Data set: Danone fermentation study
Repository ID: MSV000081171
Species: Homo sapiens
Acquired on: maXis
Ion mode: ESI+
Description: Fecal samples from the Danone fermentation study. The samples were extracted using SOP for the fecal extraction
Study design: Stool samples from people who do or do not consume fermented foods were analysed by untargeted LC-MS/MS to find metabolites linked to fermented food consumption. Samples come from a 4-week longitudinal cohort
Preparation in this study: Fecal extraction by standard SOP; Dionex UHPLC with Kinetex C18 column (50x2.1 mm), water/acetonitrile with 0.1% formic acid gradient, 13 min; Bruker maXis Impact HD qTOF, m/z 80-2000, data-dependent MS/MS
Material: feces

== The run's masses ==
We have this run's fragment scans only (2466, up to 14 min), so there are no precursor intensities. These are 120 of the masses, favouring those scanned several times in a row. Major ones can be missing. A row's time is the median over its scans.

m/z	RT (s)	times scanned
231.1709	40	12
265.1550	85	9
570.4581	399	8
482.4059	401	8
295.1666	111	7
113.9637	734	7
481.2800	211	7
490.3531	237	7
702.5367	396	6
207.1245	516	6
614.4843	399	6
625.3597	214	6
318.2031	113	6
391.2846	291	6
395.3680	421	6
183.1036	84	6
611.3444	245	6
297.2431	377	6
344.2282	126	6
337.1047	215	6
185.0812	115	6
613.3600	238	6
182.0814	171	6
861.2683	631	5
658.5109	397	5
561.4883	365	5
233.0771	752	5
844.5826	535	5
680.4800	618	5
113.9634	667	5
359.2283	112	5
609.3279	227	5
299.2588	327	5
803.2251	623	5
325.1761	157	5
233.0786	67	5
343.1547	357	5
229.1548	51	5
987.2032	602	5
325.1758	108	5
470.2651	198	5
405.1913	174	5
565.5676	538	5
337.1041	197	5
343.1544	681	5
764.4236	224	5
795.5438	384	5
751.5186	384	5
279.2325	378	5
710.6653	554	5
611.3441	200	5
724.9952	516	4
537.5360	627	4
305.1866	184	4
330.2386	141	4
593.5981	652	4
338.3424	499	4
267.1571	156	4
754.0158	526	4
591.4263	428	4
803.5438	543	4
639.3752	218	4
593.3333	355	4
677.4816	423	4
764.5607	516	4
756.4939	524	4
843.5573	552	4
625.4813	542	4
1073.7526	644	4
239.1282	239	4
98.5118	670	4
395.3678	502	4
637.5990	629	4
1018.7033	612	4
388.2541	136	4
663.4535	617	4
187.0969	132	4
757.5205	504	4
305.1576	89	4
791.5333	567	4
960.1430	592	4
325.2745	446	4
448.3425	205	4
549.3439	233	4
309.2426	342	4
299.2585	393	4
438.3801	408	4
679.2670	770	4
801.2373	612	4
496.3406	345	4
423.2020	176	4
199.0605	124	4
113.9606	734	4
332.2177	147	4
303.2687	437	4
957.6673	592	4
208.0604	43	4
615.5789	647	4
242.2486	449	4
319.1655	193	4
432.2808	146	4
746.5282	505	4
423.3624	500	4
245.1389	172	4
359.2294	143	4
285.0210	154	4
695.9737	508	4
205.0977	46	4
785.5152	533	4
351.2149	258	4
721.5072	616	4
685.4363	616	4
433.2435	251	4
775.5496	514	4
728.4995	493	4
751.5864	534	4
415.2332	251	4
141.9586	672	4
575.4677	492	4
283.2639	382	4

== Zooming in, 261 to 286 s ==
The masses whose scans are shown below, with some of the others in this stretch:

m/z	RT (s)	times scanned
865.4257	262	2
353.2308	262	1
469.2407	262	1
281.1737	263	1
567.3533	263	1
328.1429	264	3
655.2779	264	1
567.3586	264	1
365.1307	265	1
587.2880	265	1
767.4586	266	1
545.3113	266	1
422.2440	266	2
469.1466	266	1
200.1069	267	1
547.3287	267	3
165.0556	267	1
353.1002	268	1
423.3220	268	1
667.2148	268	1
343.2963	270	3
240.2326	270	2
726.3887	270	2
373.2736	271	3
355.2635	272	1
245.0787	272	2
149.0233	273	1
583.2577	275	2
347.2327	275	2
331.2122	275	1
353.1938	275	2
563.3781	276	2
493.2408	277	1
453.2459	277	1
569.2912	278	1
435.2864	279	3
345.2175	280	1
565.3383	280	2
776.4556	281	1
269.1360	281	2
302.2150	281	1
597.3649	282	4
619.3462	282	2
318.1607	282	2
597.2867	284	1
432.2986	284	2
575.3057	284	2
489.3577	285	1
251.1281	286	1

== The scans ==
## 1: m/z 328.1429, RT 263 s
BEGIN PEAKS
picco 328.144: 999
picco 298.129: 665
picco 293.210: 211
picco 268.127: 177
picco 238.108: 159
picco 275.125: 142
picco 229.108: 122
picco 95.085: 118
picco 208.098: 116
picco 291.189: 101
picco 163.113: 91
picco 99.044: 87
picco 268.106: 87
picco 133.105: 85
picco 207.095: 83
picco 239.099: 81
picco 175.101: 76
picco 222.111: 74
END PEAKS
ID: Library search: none. No confident formula. Low-mass fragments fit 99.044 C5H7O2+, 95.085 C7H11+.

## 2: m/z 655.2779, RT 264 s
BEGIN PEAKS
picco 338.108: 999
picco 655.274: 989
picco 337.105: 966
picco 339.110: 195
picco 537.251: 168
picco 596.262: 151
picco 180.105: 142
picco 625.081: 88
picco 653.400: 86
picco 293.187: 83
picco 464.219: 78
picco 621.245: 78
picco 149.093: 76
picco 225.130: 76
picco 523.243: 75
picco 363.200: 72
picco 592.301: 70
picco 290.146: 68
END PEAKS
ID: Ion formula probably C36H39N4O8+.
Assigned peaks: 149.093 C5H13N2O3+; 338.108 C27H14+•; 523.243 C29H35N2O7+; 537.251 C32H33N4O4+; 655.274 C36H39N4O8+ precursor

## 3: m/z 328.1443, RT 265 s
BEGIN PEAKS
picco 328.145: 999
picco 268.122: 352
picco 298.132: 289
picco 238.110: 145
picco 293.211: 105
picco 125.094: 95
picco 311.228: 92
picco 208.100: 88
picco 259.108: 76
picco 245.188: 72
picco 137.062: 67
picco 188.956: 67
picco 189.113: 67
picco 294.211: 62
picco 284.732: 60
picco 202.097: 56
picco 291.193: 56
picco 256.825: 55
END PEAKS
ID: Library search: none. No confident formula. Neutral losses: CH2O to 298.132, C2H4O2 to 268.122.

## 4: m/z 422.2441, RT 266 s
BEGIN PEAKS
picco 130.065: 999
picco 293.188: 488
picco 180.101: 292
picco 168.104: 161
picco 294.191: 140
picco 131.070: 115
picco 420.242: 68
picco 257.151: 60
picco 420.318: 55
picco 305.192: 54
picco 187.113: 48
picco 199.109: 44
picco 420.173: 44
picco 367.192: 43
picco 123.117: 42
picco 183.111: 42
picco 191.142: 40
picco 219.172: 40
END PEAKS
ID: Likely formula C25H31N3O3 ([M+H]+, ion C25H32N3O3+).
Assigned peaks: 123.117 C9H15+; 130.065 C9H8N+; 180.101 C10H14NO2+; 187.113 C13H15O+

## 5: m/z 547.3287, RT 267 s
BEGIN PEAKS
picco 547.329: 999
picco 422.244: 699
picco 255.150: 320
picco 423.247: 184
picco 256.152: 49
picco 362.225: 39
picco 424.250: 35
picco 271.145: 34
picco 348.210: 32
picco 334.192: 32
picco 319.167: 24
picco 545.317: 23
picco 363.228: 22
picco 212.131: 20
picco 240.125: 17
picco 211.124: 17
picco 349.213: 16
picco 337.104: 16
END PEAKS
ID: Likely formula C32H42N4O4 ([M+H]+, ion C32H43N4O4+). Likely class: Tetrapyrroles and derivatives.
Assigned peaks: 422.244 C25H32N3O3+; 547.329 C32H43N4O4+ precursor

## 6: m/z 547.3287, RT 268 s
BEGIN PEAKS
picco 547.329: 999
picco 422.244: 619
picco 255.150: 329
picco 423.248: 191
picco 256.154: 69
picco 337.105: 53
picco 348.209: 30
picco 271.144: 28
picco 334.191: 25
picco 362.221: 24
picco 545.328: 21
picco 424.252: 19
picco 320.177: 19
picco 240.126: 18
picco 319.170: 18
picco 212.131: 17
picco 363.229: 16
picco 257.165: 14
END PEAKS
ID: Likely formula C32H42N4O4 ([M+H]+, ion C32H43N4O4+). Likely class: Tetrapyrroles and derivatives.
Assigned peaks: 255.150 C16H19N2O+; 271.144 C16H19N2O2+; 422.244 C25H32N3O3+; 547.329 C32H43N4O4+ precursor

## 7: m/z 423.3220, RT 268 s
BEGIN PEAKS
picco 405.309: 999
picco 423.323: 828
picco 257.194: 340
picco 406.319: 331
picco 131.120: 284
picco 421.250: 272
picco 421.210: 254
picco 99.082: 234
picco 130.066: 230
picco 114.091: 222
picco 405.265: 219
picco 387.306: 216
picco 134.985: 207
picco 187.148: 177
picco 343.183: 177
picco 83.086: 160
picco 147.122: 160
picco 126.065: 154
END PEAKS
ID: Ion formula probably C24H43N2O4+.

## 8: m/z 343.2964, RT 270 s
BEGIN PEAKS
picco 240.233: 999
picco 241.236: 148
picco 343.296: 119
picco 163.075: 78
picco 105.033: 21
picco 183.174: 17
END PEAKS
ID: The ion is C19H39N2O3+. Likely class: Carboxylic acids and derivatives.
Assigned peaks: 163.075 C10H11O2+; 240.233 C15H30NO+; 343.296 C19H39N2O3+ precursor

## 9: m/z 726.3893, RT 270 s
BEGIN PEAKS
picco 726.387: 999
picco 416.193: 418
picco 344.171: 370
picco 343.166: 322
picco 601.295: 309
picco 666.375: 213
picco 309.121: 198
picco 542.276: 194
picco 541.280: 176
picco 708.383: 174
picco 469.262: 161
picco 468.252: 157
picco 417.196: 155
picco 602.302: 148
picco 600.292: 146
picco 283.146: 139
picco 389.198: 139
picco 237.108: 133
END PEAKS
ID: Best formula C37H53FN7O5P as [M+H]+; not identified further.
Assigned peaks: 237.108 C17H14F+; 708.383 C37H52FN7O4P+ (loss of H2O); 726.387 C37H54FN7O5P+ precursor

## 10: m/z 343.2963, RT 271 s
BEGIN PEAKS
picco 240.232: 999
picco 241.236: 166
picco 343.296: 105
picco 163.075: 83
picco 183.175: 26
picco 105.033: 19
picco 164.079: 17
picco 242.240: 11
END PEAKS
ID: The ion is C19H39N2O3+. Likely class: Carboxylic acids and derivatives.
Assigned peaks: 163.075 C10H11O2+; 240.232 C15H30NO+; 343.296 C19H39N2O3+ precursor

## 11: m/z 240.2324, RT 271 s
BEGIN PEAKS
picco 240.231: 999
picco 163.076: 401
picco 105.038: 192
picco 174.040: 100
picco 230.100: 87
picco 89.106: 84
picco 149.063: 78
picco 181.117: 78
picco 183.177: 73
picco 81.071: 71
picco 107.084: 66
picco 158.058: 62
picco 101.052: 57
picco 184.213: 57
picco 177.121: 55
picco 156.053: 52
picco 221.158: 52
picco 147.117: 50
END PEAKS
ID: Ion formula probably C15H30NO+. Possibly formed in the source.

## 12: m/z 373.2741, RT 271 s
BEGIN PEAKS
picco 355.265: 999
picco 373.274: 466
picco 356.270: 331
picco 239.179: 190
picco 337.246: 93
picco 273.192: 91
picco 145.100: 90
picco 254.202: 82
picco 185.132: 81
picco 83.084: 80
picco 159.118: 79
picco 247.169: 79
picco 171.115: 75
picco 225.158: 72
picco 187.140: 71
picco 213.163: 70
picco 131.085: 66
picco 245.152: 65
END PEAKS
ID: The ion is C24H37O3+.

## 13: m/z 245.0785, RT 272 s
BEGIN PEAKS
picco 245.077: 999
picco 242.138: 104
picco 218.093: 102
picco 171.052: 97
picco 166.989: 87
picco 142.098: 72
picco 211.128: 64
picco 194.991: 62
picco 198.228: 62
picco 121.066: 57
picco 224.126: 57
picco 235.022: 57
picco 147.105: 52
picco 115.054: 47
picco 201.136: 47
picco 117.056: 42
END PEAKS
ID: Ion formula probably C12H14NaO4+. A better scan would help confirm this.

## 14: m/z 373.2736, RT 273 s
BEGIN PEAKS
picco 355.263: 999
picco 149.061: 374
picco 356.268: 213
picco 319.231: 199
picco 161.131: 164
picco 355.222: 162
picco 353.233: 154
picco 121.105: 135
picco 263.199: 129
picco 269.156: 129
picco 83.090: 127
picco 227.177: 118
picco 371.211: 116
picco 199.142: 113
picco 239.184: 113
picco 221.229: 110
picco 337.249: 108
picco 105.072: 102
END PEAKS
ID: The ion is C24H37O3+.

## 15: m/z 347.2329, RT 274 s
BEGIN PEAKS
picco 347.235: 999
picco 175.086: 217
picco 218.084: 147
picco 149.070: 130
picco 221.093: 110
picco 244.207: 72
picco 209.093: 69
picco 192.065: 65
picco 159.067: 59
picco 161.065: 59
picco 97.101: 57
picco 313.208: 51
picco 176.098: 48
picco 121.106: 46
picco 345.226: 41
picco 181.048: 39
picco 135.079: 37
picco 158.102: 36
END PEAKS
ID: Ion formula probably C20H31N2O3+.

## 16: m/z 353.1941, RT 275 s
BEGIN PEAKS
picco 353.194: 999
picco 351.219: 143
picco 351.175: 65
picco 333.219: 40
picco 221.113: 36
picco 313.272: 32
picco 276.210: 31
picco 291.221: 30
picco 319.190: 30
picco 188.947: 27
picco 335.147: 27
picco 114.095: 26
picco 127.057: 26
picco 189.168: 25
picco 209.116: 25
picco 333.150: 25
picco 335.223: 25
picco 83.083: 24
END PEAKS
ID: Ion formula probably C17H30NaO6+. Another ion of the same compound would help confirm this.

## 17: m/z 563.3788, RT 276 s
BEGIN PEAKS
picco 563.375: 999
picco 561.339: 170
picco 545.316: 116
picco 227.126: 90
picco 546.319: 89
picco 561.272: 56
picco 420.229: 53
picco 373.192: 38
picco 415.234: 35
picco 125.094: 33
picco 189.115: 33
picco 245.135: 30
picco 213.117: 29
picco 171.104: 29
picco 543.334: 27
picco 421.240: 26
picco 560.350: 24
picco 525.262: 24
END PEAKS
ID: The ion is C27H56NaO10+. Another ion of the same compound would help confirm this.

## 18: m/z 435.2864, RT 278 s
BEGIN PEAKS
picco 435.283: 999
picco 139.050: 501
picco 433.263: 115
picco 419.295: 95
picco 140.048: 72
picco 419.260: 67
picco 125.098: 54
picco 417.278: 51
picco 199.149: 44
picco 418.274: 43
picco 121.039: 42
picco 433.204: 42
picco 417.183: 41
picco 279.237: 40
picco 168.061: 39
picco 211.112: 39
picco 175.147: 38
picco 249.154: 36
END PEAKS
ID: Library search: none. No confident formula. Low-mass fragments fit 139.050 C6H7N2O2+.

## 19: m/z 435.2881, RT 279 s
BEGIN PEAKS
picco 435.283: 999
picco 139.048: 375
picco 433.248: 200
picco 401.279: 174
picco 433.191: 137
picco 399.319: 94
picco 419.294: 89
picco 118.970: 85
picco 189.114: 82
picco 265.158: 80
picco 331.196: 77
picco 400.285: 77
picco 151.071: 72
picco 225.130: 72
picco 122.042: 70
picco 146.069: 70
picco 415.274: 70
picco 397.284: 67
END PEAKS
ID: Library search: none. No confident formula.

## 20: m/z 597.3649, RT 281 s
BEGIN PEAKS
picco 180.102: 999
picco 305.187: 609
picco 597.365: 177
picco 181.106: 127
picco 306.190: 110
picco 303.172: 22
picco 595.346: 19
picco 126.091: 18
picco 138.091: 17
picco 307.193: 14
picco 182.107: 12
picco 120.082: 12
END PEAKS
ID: [M+H]+ of C33H48N4O6, probably Stercobilinogen, CCC1C(=O)NC(Cc2[nH]c(Cc3[nH]c(CC4NC(=O)C(C)C4CC)c(C)c3CCC(=O)O)c(CCC(=O)O)c2C)C1C. Likely class: Tetrapyrroles and derivatives.
Assigned peaks: 180.102 C10H14NO2+; 305.187 C17H25N2O3+; 597.365 C33H49N4O6+ precursor
Possible structures for C33H48N4O6 [M+H]+ (probability): 0.72 Stercobilinogen, CCC1C(=O)NC(Cc2[nH]c(Cc3[nH]c(CC4NC(=O)C(C)C4CC)c(C)c3CCC(=O)O)c(CCC(=O)O)c2C)C1C; 0.28 none of these

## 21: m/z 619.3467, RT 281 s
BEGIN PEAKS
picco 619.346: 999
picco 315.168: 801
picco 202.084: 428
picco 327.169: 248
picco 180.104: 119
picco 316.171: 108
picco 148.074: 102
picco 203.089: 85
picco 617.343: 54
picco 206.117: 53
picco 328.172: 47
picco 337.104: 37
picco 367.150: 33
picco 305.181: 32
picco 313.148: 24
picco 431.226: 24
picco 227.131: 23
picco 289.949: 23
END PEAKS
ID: Comes out with scan 20, and together they fit one molecule, C33H48N4O6, as [M+H]+ there and [M+Na]+ here. [M+Na]+ of C33H48N4O6; best candidate, uncertain: Stercobilinogen, CCC1C(=O)NC(Cc2[nH]c(Cc3[nH]c(CC4NC(=O)C(C)C4CC)c(C)c3CCC(=O)O)c(CCC(=O)O)c2C)C1C. Likely class: Tetrapyrroles and derivatives.
Assigned peaks: 148.074 C7H11NNaO+; 202.084 C10H13NNaO2+; 206.117 C12H16NO2+; 315.168 C16H24N2NaO3+; 337.104 C18H18NaO5+; 367.150 C20H24NaO5+
Possible structures for C33H48N4O6 [M+Na]+ (probability): 0.70 Stercobilinogen, CCC1C(=O)NC(Cc2[nH]c(Cc3[nH]c(CC4NC(=O)C(C)C4CC)c(C)c3CCC(=O)O)c(CCC(=O)O)c2C)C1C; 0.30 none of these

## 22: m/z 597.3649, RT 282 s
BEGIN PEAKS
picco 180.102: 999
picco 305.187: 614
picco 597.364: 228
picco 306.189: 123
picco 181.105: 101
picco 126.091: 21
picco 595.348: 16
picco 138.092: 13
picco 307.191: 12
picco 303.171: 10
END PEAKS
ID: [M+H]+ of C33H48N4O6, probably Stercobilinogen, CCC1C(=O)NC(Cc2[nH]c(Cc3[nH]c(CC4NC(=O)C(C)C4CC)c(C)c3CCC(=O)O)c(CCC(=O)O)c2C)C1C. Likely class: Tetrapyrroles and derivatives.
Assigned peaks: 180.102 C10H14NO2+; 305.187 C17H25N2O3+; 597.364 C33H49N4O6+ precursor
Possible structures for C33H48N4O6 [M+H]+ (probability): 0.72 Stercobilinogen, CCC1C(=O)NC(Cc2[nH]c(Cc3[nH]c(CC4NC(=O)C(C)C4CC)c(C)c3CCC(=O)O)c(CCC(=O)O)c2C)C1C; 0.28 none of these

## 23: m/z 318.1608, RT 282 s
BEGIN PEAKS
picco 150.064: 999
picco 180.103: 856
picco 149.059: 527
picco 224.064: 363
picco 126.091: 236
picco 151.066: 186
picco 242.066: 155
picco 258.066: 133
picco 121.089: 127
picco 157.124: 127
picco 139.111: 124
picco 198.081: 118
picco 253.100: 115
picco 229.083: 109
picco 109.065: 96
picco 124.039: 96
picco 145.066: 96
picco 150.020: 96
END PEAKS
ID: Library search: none. No confident formula. Low-mass fragments fit 109.065 C7H9O+.

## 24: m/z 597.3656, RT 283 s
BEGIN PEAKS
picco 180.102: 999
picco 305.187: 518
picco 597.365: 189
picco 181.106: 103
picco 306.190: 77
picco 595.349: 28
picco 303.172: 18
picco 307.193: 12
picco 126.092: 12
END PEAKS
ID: [M+H]+ of C33H48N4O6, probably Stercobilinogen, CCC1C(=O)NC(Cc2[nH]c(Cc3[nH]c(CC4NC(=O)C(C)C4CC)c(C)c3CCC(=O)O)c(CCC(=O)O)c2C)C1C. Likely class: Tetrapyrroles and derivatives.
Assigned peaks: 180.102 C10H14NO2+; 305.187 C17H25N2O3+; 597.365 C33H49N4O6+ precursor
Possible structures for C33H48N4O6 [M+H]+ (probability): 0.72 Stercobilinogen, CCC1C(=O)NC(Cc2[nH]c(Cc3[nH]c(CC4NC(=O)C(C)C4CC)c(C)c3CCC(=O)O)c(CCC(=O)O)c2C)C1C; 0.28 none of these

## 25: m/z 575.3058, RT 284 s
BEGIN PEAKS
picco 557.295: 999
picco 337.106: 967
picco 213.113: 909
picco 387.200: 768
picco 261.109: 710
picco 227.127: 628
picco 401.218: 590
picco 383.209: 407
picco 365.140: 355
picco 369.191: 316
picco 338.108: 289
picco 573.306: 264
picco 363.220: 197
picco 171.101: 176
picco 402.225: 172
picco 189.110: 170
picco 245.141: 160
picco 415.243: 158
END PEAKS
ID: Ion formula probably C28H47O12+. A better scan would help confirm this.

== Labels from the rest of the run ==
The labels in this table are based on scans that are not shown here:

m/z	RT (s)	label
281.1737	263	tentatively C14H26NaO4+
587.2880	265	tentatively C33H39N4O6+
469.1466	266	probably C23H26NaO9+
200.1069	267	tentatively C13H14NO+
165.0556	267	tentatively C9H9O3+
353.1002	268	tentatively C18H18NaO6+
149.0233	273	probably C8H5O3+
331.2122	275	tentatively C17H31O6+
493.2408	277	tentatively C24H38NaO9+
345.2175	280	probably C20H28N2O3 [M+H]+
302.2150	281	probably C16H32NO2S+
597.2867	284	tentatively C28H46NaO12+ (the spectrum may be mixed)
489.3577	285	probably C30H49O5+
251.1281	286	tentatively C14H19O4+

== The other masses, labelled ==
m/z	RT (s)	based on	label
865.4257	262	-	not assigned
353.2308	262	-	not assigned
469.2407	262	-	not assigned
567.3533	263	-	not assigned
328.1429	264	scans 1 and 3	not assigned
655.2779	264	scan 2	tentatively C36H39N4O8+
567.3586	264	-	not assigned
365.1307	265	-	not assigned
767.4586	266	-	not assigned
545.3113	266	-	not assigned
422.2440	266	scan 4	probably C25H31N3O3 [M+H]+
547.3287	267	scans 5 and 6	probably C32H42N4O4 [M+H]+
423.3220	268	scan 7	tentatively C24H43N2O4+
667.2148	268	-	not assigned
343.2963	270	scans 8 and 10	C19H39N2O3+
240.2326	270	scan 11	tentatively C15H30NO+
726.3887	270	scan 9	probably C37H53FN7O5P [M+H]+
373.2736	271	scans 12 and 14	probably C24H37O3+
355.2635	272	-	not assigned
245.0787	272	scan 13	tentatively C12H14NaO4+
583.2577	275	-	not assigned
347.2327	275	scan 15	tentatively C20H31N2O3+
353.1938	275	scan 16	tentatively C17H30NaO6+
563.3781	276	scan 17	probably C27H56NaO10+
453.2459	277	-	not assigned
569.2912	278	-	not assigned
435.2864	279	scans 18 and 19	not assigned
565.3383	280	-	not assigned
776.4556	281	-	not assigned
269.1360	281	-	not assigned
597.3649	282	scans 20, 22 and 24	likely Stercobilinogen, C33H48N4O6 [M+H]+
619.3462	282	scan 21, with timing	probably [M+Na]+ of the molecule that gives 597.3649 (likely Stercobilinogen)
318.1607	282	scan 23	not assigned
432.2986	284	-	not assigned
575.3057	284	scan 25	tentatively C28H47O12+

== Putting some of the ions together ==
- At 282 s, 2 masses probably come from one molecule, likely Stercobilinogen (C33H48N4O6): 597.3649 [M+H]+ and 619.3462 [M+Na]+.